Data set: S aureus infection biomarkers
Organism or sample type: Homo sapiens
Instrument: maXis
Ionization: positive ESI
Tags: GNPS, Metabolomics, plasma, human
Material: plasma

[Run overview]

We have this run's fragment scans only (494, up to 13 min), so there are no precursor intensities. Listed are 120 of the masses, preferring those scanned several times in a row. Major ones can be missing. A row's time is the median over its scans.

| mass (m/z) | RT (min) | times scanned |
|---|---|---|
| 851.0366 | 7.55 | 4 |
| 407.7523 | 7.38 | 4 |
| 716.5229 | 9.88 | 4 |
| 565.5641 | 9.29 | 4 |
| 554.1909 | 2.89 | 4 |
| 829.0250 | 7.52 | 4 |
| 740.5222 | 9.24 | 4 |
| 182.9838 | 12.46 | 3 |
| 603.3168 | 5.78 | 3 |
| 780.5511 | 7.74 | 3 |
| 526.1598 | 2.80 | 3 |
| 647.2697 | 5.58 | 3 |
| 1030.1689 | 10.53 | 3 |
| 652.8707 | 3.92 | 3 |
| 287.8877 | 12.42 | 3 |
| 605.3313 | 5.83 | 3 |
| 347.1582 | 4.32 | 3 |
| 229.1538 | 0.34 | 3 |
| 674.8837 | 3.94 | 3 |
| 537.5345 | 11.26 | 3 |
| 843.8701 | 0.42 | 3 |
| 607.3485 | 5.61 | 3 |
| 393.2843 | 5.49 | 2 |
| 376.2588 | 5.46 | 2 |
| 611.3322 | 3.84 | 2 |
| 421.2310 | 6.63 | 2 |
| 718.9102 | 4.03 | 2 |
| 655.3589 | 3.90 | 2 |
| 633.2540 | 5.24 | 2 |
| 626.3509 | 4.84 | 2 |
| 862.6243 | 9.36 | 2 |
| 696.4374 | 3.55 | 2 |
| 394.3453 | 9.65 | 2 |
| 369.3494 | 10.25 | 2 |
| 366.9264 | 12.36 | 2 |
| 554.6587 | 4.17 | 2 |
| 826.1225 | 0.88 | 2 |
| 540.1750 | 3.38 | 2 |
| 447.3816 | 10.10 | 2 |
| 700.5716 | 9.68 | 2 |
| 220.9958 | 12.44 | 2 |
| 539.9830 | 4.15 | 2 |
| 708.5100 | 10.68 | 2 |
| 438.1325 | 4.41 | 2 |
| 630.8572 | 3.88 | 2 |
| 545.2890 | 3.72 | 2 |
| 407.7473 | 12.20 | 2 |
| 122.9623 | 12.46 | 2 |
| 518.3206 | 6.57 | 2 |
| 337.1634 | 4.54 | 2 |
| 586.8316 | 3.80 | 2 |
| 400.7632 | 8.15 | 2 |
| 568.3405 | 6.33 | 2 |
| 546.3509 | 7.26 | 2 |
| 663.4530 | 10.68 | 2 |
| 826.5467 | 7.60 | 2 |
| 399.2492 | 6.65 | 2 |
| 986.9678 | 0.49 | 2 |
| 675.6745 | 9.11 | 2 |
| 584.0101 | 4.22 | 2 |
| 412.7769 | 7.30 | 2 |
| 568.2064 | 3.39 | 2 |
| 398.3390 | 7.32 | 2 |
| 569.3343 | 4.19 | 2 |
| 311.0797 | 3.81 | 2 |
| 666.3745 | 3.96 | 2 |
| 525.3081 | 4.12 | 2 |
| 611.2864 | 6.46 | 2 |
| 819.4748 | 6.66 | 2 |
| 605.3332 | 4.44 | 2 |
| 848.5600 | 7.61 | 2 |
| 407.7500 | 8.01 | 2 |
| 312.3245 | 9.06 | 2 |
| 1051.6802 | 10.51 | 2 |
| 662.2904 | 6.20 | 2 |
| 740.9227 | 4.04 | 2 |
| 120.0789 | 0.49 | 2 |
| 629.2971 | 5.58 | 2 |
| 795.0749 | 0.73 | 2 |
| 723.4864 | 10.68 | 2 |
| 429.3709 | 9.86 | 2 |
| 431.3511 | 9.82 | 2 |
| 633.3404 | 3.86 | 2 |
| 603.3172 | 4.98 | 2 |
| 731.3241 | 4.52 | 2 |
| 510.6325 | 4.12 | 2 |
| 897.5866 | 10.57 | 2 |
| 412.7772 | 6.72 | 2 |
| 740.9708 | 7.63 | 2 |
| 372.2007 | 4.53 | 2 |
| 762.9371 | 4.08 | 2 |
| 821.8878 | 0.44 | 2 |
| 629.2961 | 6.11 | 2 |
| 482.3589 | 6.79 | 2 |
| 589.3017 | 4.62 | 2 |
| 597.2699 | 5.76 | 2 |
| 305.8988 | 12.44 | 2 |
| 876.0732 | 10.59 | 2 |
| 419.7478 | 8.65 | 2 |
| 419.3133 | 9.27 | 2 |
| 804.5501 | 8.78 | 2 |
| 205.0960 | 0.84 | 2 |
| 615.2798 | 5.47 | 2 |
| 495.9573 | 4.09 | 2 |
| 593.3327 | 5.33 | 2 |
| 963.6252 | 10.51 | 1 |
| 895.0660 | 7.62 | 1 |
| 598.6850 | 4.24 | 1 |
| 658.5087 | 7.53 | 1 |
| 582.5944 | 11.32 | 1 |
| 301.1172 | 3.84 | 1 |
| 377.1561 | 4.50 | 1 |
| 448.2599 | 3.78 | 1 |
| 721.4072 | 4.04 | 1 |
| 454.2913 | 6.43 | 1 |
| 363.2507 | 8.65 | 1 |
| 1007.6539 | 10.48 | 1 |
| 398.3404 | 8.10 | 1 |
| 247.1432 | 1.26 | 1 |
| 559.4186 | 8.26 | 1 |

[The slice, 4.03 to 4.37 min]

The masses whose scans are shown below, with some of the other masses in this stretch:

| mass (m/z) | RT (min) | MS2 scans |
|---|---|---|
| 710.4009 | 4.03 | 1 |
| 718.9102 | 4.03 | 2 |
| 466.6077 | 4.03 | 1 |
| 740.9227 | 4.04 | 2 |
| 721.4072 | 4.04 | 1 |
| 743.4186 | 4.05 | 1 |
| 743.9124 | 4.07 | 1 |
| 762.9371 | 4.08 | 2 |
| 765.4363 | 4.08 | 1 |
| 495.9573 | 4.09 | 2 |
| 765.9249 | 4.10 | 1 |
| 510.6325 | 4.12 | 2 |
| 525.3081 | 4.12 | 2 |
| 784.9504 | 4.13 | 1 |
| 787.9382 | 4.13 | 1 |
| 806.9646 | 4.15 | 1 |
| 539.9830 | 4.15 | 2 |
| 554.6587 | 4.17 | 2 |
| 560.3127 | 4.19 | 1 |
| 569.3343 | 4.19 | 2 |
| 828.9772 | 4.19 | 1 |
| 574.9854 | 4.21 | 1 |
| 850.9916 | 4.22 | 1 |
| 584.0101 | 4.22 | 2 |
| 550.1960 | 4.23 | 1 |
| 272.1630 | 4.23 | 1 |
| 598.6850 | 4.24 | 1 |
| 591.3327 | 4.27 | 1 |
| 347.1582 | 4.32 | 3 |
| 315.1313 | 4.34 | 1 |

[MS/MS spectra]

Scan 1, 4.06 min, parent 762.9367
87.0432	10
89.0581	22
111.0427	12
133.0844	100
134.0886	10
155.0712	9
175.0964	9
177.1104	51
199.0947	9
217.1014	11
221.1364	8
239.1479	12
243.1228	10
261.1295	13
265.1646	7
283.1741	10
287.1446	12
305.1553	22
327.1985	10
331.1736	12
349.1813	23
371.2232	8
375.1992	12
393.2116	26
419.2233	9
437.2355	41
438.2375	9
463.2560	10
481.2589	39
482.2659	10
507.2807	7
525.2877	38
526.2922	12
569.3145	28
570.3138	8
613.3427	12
By mass alone: 89.0581 C4H9O2+, 87.0432 C4H7O2+. No formula scored well. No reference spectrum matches.

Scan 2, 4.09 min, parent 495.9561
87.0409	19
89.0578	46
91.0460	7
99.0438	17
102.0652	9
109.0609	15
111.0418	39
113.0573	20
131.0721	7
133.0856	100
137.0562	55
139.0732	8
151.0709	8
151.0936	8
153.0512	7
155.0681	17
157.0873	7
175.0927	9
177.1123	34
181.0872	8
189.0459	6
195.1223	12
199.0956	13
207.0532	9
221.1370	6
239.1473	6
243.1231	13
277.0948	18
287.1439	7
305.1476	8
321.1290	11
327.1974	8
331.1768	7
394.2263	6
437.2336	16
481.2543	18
By mass alone: 133.0856 C6H13O3+, 99.0438 C5H7O2+. No formula scored well. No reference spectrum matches.

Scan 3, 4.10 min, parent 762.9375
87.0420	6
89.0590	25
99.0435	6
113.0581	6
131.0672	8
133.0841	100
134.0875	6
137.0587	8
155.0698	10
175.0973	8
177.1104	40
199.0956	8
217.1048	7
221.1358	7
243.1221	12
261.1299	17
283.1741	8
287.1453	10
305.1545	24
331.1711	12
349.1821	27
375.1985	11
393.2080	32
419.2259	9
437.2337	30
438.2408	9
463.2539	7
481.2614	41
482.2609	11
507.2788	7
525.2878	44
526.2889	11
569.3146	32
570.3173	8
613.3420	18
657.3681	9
By mass alone: 155.0698 C8H11O3+, 89.0590 C4H9O2+. No formula scored well. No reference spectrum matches.

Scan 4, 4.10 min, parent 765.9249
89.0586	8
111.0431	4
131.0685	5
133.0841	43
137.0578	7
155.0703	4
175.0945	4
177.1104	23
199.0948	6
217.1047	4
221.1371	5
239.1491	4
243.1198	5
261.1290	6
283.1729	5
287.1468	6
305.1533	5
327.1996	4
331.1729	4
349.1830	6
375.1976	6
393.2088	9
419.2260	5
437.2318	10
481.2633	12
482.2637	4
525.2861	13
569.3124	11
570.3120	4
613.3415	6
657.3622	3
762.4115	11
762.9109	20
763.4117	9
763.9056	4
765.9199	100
By mass alone: 89.0586 C4H9O2+. No formula scored well. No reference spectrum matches.

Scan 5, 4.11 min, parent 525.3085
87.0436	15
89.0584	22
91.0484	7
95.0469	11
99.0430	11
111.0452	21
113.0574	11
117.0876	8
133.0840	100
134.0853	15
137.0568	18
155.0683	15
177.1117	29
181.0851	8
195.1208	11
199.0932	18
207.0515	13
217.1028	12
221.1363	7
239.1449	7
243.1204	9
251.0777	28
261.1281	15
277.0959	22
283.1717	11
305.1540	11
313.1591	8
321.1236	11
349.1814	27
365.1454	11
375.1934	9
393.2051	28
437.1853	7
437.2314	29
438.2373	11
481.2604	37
By mass alone: 89.0584 C4H9O2+, 87.0436 C4H7O2+. No formula scored well. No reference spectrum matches.

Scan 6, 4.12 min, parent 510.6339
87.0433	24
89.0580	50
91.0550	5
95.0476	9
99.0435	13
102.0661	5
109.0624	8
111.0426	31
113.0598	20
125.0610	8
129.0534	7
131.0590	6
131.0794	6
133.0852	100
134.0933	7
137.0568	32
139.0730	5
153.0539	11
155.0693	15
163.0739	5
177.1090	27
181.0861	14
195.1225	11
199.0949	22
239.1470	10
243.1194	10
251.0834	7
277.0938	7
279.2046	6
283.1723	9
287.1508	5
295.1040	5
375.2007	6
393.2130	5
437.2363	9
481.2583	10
By mass alone: 153.0539 C8H9O3+, 133.0852 C6H13O3+, 131.0794 C5H11N2O2+, 131.0590 C8H7N2+, 113.0598 C6H9O2+, 89.0580 C4H9O2+, 87.0433 C4H7O2+. No formula scored well. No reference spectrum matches.

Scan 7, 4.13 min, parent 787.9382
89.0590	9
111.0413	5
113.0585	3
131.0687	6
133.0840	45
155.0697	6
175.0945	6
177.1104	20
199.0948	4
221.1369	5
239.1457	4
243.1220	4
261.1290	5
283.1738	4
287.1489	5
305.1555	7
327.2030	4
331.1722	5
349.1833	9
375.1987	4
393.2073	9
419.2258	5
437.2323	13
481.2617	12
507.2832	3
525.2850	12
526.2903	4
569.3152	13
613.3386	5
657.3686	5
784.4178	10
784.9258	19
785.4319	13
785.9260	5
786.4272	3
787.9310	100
By mass alone: 155.0697 C8H11O3+, 89.0590 C4H9O2+. No formula scored well. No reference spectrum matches.

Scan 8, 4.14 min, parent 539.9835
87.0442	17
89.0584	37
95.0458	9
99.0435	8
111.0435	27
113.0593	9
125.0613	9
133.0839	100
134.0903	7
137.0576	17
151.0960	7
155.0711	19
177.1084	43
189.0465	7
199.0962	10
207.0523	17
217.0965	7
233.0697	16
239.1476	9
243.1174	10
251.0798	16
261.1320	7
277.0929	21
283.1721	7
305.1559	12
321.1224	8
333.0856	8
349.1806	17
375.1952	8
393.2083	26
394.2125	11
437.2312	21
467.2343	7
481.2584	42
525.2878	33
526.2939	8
By mass alone: 113.0593 C6H9O2+, 89.0584 C4H9O2+, 87.0442 C4H7O2+. No formula scored well. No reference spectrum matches.

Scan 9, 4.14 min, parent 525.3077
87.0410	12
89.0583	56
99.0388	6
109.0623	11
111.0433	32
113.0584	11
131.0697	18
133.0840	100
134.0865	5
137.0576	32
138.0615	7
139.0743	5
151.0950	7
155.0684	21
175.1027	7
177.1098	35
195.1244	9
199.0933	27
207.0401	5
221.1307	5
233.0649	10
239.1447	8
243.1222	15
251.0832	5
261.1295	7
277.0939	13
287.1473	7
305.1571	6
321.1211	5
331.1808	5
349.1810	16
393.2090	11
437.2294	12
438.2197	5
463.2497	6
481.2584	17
By mass alone: 131.0697 C6H11O3+, 89.0583 C4H9O2+. No formula scored well. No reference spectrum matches.

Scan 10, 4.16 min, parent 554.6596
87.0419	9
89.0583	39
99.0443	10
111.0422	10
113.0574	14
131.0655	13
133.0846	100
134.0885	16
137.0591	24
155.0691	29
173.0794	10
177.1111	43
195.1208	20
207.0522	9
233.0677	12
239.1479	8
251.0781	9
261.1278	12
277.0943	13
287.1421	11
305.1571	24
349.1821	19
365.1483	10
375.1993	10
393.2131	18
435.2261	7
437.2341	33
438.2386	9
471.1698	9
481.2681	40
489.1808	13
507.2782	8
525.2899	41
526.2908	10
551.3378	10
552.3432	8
By mass alone: 99.0443 C5H7O2+, 89.0583 C4H9O2+. No formula scored well. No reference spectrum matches.

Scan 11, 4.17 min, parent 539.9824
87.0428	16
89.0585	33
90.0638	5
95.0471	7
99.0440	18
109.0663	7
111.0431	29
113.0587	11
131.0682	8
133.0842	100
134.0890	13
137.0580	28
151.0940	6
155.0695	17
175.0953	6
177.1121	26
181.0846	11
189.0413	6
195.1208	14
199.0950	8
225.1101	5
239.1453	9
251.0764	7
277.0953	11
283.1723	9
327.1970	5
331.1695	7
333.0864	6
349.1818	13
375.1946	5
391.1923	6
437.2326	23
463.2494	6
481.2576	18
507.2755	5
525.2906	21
Ion formula probably C18H16BrClN7O4S+.

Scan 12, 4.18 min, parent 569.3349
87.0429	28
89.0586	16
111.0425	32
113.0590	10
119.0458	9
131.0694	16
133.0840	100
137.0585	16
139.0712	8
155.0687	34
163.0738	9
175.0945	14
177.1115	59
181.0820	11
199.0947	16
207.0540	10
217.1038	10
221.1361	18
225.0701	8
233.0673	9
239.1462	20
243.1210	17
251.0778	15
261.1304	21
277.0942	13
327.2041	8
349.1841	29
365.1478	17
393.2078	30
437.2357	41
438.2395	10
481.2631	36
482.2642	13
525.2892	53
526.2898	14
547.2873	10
By mass alone: 89.0586 C4H9O2+, 87.0429 C4H7O2+. No formula scored well. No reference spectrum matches.

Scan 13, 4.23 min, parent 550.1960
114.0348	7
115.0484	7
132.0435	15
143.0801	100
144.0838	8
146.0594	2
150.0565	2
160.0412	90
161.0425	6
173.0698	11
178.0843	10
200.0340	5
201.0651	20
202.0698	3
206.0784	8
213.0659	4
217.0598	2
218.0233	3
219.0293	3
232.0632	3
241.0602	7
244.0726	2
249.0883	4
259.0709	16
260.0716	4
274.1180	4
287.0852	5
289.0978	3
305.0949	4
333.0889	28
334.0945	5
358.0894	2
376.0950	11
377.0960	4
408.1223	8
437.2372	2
Tentatively CCN1CCN(C(=O)NC(C(=O)NC(C(=O)OC)C2NC(C(=O)O)C(C)(C)S2)c2ccccc2)C(=O)C1=O or a related isomer (C24H31N5O8S, [M+H]+). (p = 0.64). Likely class: Carboxylic acids and derivatives.
Peaks: 333.0889: C16H17N2O4S+ | 241.0602: C13H9N2O3+ | 201.0651: C11H9N2O2+ | 200.0340: C11H6NO3+ | 178.0843: C10H12NO2+ | 173.0698: C10H9N2O+ | 160.0412: C6H10NO2S+ | 143.0801: C6H11N2O2+ | 132.0435: C8H6NO+ | 115.0484: C4H7N2O2+

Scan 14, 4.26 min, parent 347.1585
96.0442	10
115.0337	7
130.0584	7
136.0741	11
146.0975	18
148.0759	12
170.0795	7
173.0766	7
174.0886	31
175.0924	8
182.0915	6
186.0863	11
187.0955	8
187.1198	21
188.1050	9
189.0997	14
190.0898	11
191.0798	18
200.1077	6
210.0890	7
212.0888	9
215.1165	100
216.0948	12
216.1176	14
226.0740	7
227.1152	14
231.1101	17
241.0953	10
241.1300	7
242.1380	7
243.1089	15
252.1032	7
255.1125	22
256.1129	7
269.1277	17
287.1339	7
Ion formula probably C18H23N2O5+. (p = 0.54).
Peaks: 269.1277: C16H17N2O2+ (C2H6O3 lost) | 255.1125: C15H15N2O2+ (C3H8O3 lost) | 243.1089: C11H17NO5+• | 242.1380: C12H20NO4+ | 241.1300: C15H17N2O+ | 241.0953: C14H13N2O2+ | 231.1101: C13H15N2O2+ | 227.1152: C14H15N2O+ | 215.1165: C13H15N2O+ | 212.0888: C10H14NO4+ | 210.0890: C14H12NO+ | 191.0798: C10H11N2O2+ | 189.0997: C11H13N2O+ | 188.1050: C12H14NO+ | 187.0955: C9H15O4+ | 170.0795: C8H12NO3+ | 136.0741: C8H10NO+ | 96.0442: C5H6NO+

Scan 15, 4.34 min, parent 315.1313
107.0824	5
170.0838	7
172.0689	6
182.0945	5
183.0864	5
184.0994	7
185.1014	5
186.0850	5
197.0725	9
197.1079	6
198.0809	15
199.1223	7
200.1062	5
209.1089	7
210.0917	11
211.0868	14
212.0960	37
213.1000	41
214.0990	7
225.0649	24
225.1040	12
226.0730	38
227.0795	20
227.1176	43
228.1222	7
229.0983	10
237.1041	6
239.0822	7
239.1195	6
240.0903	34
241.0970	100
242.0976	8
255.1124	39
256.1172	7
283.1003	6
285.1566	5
Ion formula probably C17H19N2O4+. A better scan would help confirm this.

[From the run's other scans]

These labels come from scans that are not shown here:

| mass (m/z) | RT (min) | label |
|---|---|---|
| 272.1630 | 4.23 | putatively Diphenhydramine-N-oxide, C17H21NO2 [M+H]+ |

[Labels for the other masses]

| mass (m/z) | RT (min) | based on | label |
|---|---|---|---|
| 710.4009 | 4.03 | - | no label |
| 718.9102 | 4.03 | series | probably a PEG-type polymer or detergent, in a series with steps of C2H4O |
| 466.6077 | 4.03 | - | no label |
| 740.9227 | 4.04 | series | probably a PEG-type polymer or detergent, in a series with steps of C2H4O |
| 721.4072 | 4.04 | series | probably a PEG-type polymer or detergent, in a series with steps of C2H4O |
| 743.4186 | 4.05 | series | probably a PEG-type polymer or detergent, in a series with steps of C2H4O |
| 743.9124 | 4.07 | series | probably a PEG-type polymer or detergent, in a series with steps of C2H4O |
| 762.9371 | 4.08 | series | probably a PEG-type polymer or detergent, in a series with steps of C2H4O |
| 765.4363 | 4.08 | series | probably a PEG-type polymer or detergent, in a series with steps of C2H4O |
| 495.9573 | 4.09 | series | probably a PEG-type polymer or detergent, in a series with steps of C2H4O |
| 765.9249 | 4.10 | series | probably a PEG-type polymer or detergent, in a series with steps of C2H4O |
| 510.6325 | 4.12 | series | probably a PEG-type polymer or detergent, in a series with steps of C2H4O |
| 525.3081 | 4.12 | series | probably a PEG-type polymer or detergent, in a series with steps of C2H4O |
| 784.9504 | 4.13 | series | probably a PEG-type polymer or detergent, in a series with steps of C2H4O |
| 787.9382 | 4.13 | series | probably a PEG-type polymer or detergent, in a series with steps of C2H4O |
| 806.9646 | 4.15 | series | probably a PEG-type polymer or detergent, in a series with steps of C2H4O |
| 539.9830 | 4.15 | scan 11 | tentatively C18H16BrClN7O4S+ |
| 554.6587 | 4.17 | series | probably a PEG-type polymer or detergent, in a series with steps of C2H4O |
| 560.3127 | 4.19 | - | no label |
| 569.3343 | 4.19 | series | probably a PEG-type polymer or detergent, in a series with steps of C2H4O |
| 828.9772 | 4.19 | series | probably a PEG-type polymer or detergent, in a series with steps of C2H4O |
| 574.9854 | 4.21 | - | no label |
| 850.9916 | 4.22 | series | probably a PEG-type polymer or detergent, in a series with steps of C2H4O |
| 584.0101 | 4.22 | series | probably a PEG-type polymer or detergent, in a series with steps of C2H4O |
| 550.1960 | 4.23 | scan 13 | tentatively CCN1CCN(C(=O)NC(C(=O)NC(C(=O)OC)C2NC(C(=O)O)C(C)(C)S2)c2ccccc2)C(=O)C1=O or an isomer, C24H31N5O8S [M+H]+ |
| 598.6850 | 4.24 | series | probably a PEG-type polymer or detergent, in a series with steps of C2H4O |
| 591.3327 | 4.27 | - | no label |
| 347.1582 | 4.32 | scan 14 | tentatively C18H23N2O5+ |
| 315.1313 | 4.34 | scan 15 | tentatively C17H19N2O4+ |